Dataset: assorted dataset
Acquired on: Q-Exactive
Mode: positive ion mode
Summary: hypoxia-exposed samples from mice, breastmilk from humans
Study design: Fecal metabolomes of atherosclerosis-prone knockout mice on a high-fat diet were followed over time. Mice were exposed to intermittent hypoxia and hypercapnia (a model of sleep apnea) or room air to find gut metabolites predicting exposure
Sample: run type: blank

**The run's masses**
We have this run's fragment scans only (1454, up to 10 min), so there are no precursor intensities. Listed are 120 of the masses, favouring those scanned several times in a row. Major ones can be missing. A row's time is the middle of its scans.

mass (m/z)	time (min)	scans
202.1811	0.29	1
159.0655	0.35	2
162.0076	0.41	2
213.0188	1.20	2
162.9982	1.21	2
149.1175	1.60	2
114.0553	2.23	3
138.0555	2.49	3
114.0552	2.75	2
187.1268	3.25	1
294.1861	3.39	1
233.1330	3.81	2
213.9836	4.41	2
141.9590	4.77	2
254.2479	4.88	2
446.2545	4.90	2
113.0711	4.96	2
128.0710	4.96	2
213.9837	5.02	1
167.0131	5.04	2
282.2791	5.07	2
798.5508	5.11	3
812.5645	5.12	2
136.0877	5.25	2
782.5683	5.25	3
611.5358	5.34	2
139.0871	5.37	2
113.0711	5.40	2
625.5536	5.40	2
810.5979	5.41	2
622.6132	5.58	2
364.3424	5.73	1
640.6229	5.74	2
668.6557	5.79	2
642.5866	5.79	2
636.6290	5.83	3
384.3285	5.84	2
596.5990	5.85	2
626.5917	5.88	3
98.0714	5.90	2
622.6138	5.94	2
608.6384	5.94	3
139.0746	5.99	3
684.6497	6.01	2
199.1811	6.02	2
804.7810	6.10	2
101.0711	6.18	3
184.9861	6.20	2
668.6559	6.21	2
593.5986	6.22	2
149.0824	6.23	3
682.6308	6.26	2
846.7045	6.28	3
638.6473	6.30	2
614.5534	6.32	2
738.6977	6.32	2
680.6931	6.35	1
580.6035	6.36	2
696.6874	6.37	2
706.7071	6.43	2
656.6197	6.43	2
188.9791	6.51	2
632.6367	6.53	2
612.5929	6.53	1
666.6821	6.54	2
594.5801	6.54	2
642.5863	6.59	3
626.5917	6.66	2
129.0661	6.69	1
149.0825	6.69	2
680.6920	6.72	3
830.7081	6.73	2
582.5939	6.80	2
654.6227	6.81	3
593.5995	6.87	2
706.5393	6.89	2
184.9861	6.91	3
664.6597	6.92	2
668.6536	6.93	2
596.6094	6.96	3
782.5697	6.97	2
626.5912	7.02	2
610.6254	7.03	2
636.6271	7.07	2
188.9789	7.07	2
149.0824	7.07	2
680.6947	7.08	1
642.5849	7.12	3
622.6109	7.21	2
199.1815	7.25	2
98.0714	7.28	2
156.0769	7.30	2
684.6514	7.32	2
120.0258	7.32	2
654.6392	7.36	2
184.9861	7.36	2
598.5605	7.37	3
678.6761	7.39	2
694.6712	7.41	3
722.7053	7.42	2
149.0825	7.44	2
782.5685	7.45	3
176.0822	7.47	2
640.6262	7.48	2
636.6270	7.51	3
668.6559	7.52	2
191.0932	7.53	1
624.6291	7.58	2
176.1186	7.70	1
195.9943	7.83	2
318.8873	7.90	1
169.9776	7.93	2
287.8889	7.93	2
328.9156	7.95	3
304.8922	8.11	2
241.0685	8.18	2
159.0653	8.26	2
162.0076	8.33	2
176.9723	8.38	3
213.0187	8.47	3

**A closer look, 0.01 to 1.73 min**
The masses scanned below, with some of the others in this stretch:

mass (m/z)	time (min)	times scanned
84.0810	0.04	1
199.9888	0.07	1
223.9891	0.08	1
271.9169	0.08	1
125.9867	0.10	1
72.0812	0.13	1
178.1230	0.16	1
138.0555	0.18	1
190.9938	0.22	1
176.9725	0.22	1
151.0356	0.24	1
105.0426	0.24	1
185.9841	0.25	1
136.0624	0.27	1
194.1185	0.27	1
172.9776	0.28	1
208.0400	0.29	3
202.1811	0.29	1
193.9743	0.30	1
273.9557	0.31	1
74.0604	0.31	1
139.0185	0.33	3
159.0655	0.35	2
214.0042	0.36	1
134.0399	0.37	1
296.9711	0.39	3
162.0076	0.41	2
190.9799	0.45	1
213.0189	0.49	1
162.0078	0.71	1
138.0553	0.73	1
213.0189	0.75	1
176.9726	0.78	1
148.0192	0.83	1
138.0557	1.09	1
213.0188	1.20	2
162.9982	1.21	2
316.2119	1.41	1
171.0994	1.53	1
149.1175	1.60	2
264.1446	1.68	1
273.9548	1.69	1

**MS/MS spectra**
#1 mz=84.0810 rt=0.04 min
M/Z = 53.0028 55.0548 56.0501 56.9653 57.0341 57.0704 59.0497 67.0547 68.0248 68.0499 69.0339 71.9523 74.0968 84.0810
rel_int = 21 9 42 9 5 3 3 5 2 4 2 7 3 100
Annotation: The ion is C5H10N+. A better scan would help confirm this.
Possible structures for C5H11NO [M+H-H2O]+ (probability):
N-Butylformamide, CCCCNC=O 8%
Pentanamide, CCCCC(N)=O 4%
N-Isobutylformamide, CC(C)CNC=O 3%
Diethylformamide, CCN(C=O)CC 3%
something else 82%
Annotated peaks:
m/z 55.0548 C4H7+
m/z 56.0501 C3H6N+
m/z 57.0704 C4H9+
m/z 67.0547 C5H7+
m/z 68.0499 C4H6N+
m/z 84.0810 precursor

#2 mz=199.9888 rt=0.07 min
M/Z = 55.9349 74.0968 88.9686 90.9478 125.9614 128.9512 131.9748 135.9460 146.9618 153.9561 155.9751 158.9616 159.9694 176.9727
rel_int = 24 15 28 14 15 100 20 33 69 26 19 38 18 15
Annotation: Likely inorganic or metal-containing ion.

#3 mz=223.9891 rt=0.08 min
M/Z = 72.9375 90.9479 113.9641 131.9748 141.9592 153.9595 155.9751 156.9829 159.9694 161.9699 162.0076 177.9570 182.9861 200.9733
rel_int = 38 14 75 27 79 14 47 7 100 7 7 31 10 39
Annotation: Likely inorganic or metal-containing ion.

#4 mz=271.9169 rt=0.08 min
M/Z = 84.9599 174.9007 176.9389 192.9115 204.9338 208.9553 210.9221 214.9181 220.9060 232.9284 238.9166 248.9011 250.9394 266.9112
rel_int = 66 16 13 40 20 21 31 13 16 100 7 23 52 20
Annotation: Likely inorganic or metal-containing ion.

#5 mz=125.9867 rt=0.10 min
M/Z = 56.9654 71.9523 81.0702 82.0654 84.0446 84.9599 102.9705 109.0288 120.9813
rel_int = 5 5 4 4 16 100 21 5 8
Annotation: Reads as calcium adduct ion (CaC3H4NO2+).

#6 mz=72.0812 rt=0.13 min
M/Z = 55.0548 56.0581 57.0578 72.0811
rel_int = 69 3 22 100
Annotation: Tentative composition C4H10N+.
Annotated peaks:
m/z 55.0548 C4H7+
m/z 72.0811 precursor

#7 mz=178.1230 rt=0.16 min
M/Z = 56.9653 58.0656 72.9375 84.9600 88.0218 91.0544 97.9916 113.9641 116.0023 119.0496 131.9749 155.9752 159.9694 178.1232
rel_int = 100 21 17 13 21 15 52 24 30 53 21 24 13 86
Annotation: Tentative composition C11H16NO+. A better scan would help confirm this. Some main peaks are unassigned, so the spectrum may be mixed.

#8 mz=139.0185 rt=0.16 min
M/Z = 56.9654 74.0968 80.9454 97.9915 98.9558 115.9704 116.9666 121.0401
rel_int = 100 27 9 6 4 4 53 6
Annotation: Reads as calcium adduct ion (CaC4H7N2O+).

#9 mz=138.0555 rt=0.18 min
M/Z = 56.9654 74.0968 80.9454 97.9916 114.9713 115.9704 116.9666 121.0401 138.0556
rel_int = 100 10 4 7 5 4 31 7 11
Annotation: Tentative composition C7H8NO2+. A better scan would help confirm this. Some main peaks are unassigned, so the spectrum may be mixed.

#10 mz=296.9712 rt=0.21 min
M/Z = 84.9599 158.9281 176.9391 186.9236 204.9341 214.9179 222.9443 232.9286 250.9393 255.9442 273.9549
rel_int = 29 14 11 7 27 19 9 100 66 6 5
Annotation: Likely inorganic or metal-containing ion.

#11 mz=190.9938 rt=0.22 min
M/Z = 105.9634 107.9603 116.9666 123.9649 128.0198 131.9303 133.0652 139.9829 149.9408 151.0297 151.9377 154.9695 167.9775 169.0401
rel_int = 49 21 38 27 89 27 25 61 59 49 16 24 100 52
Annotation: Likely inorganic or metal-containing ion.

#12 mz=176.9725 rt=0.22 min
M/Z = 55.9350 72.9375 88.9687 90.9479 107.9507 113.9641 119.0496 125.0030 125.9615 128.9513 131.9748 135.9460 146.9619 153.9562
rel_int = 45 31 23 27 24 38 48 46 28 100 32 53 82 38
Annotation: Likely inorganic or metal-containing ion.

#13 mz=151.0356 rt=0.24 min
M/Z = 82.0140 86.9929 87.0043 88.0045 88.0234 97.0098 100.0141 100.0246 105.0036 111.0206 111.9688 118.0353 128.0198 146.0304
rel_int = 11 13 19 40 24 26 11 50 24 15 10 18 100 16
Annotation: Reads as magnesium adduct ion (MgC5H7N2O2+). A better scan would help confirm this.

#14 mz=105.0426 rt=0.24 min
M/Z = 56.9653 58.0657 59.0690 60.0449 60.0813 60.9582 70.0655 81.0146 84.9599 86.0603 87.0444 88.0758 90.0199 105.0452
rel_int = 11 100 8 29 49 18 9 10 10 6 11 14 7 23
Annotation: The ion is C4H6N2Na+. This ion alone may not settle the call.

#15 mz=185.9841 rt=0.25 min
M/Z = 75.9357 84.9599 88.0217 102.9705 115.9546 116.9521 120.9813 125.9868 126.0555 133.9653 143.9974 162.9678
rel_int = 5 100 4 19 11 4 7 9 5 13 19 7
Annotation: Likely inorganic or metal-containing ion.

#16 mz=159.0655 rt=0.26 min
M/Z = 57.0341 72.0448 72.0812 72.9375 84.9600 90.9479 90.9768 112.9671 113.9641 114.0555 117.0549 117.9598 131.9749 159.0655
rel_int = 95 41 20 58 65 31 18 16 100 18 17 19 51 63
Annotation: Tentative composition C7H11O4+. A better scan would help confirm this. Some main peaks are unassigned, so the spectrum may be mixed.

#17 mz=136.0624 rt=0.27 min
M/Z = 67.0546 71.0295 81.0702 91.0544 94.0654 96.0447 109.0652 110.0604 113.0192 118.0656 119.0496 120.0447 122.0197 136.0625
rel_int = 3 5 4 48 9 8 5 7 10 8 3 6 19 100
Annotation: Tentative composition C5H6N5+.

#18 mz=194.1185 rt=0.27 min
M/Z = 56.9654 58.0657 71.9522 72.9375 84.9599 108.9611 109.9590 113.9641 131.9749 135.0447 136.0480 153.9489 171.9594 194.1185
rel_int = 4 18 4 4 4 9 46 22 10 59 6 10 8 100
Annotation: The ion is C11H16NO2+.

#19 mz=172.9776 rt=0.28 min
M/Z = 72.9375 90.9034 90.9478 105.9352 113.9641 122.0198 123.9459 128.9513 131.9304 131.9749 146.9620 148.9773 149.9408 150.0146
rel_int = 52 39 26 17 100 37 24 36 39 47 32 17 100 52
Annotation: Likely inorganic or metal-containing ion.

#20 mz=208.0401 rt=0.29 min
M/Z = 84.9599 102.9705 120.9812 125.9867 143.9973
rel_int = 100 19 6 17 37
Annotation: Reads as calcium adduct ion (CaC7H10N3O2+).

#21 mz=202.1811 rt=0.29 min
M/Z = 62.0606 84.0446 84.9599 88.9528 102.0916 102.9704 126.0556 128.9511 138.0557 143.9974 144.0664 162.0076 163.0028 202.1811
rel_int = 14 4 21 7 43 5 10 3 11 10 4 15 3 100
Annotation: Tentatively 4-Hydroxy-1-(2-hydroxyethyl)-2,2,6,6-tetramethylpiperidine, CC1(C)CC(O)CC(C)(C)N1CCO (C11H23NO2, [M+H]+).

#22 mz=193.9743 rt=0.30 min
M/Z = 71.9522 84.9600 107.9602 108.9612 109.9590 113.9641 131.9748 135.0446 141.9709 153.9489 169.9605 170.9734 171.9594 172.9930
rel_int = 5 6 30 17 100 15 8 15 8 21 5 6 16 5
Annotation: Likely inorganic or metal-containing ion. A better scan would help confirm this.

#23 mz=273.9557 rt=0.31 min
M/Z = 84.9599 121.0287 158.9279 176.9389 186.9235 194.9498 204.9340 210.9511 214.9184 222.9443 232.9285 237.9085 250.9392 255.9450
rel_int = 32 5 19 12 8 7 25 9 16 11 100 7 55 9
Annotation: Likely inorganic or metal-containing ion.

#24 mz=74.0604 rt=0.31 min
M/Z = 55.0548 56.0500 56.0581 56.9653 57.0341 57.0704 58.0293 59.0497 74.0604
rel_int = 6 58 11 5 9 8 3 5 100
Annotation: Tentative composition C3H8NO+. A better scan would help confirm this.
Possible structures for C3H7NO [M+H]+ (probability):
N-Methylacetamide, CNC(C)=O 10%
Propanamide, CCC(N)=O 8%
3-methylaziridin-2-ol, CC1NC1O 7%
Acetone oxime, CC(C)=NO 5%
3-aminoprop-2-en-1-ol, NC=CCO 3%
something else 67%
Annotated peaks:
m/z 56.0500 C3H6N+
m/z 57.0341 C3H5O+
m/z 58.0293 C2H4NO+
m/z 74.0604 precursor

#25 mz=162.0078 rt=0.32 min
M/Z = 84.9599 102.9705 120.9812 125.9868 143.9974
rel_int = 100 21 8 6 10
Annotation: Likely inorganic or metal-containing ion.

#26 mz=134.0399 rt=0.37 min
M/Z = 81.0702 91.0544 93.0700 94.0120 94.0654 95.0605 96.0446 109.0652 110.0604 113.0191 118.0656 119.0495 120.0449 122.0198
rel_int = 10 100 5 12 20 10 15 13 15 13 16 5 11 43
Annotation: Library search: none. Formula: undetermined.

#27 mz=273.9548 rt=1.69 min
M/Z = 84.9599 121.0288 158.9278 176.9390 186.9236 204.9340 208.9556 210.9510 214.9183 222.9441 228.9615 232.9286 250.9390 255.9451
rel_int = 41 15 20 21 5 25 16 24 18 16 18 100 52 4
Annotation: Likely inorganic or metal-containing ion.

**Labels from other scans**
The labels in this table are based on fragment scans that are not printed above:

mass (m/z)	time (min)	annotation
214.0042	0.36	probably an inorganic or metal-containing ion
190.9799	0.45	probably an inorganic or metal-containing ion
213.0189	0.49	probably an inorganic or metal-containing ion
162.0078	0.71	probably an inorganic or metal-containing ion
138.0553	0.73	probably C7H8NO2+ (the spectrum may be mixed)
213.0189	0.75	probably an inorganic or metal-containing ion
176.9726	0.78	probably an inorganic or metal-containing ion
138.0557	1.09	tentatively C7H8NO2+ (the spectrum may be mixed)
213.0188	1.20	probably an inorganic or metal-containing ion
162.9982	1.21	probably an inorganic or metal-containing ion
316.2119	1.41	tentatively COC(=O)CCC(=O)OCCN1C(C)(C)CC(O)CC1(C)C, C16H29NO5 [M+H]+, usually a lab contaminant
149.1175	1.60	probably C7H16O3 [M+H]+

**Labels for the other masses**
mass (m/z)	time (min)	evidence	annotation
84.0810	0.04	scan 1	probably C5H10N+
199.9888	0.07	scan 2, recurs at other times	probably an inorganic or metal-containing ion (perhaps background, or a peak's tail)
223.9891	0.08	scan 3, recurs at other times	probably an inorganic or metal-containing ion (perhaps background, or a peak's tail)
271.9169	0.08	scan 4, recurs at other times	probably an inorganic or metal-containing ion (perhaps background, or a peak's tail)
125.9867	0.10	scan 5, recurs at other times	probably a calcium adduct ion (perhaps background, or a peak's tail)
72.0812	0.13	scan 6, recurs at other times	tentatively C4H10N+ (perhaps background, or a peak's tail)
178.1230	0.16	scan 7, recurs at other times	tentatively C11H16NO+ (the spectrum may be mixed) (perhaps background, or a peak's tail)
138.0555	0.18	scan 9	tentatively C7H8NO2+ (the spectrum may be mixed)
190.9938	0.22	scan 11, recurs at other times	probably an inorganic or metal-containing ion (perhaps background, or a peak's tail)
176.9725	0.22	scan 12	probably an inorganic or metal-containing ion
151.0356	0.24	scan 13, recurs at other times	probably a magnesium adduct ion (perhaps background, or a peak's tail)
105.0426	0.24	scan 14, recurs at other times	probably C4H6N2Na+ (perhaps background, or a peak's tail)
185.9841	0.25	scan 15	probably an inorganic or metal-containing ion
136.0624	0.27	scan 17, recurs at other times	tentatively C5H6N5+ (perhaps background, or a peak's tail)
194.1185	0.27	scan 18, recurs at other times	probably C11H16NO2+ (perhaps background, or a peak's tail)
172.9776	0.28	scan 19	probably an inorganic or metal-containing ion
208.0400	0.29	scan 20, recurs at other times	probably a calcium adduct ion (perhaps background, or a peak's tail)
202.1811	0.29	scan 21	tentatively 4-Hydroxy-1-(2-hydroxyethyl)-2,2,6,6-tetramethylpiperidine, C11H23NO2 [M+H]+, usually a lab contaminant
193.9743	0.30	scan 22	probably an inorganic or metal-containing ion
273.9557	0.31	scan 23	probably an inorganic or metal-containing ion
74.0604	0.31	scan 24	tentatively C3H8NO+
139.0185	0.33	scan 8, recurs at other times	probably a calcium adduct ion (perhaps background, or a peak's tail)
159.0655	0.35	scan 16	tentatively C7H11O4+ (the spectrum may be mixed)
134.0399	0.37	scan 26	not assigned
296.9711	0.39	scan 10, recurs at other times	probably an inorganic or metal-containing ion (perhaps background, or a peak's tail)
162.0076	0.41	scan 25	probably an inorganic or metal-containing ion
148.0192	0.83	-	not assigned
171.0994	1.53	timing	probably [M+Na]+ of the molecule that gives 149.1175 (C7H16O3)
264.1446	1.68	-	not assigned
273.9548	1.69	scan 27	probably an inorganic or metal-containing ion

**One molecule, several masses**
- At 1.60 min, 2 masses probably come from one molecule, C7H16O3: 149.1175 [M+H]+ and 171.0994 [M+Na]+.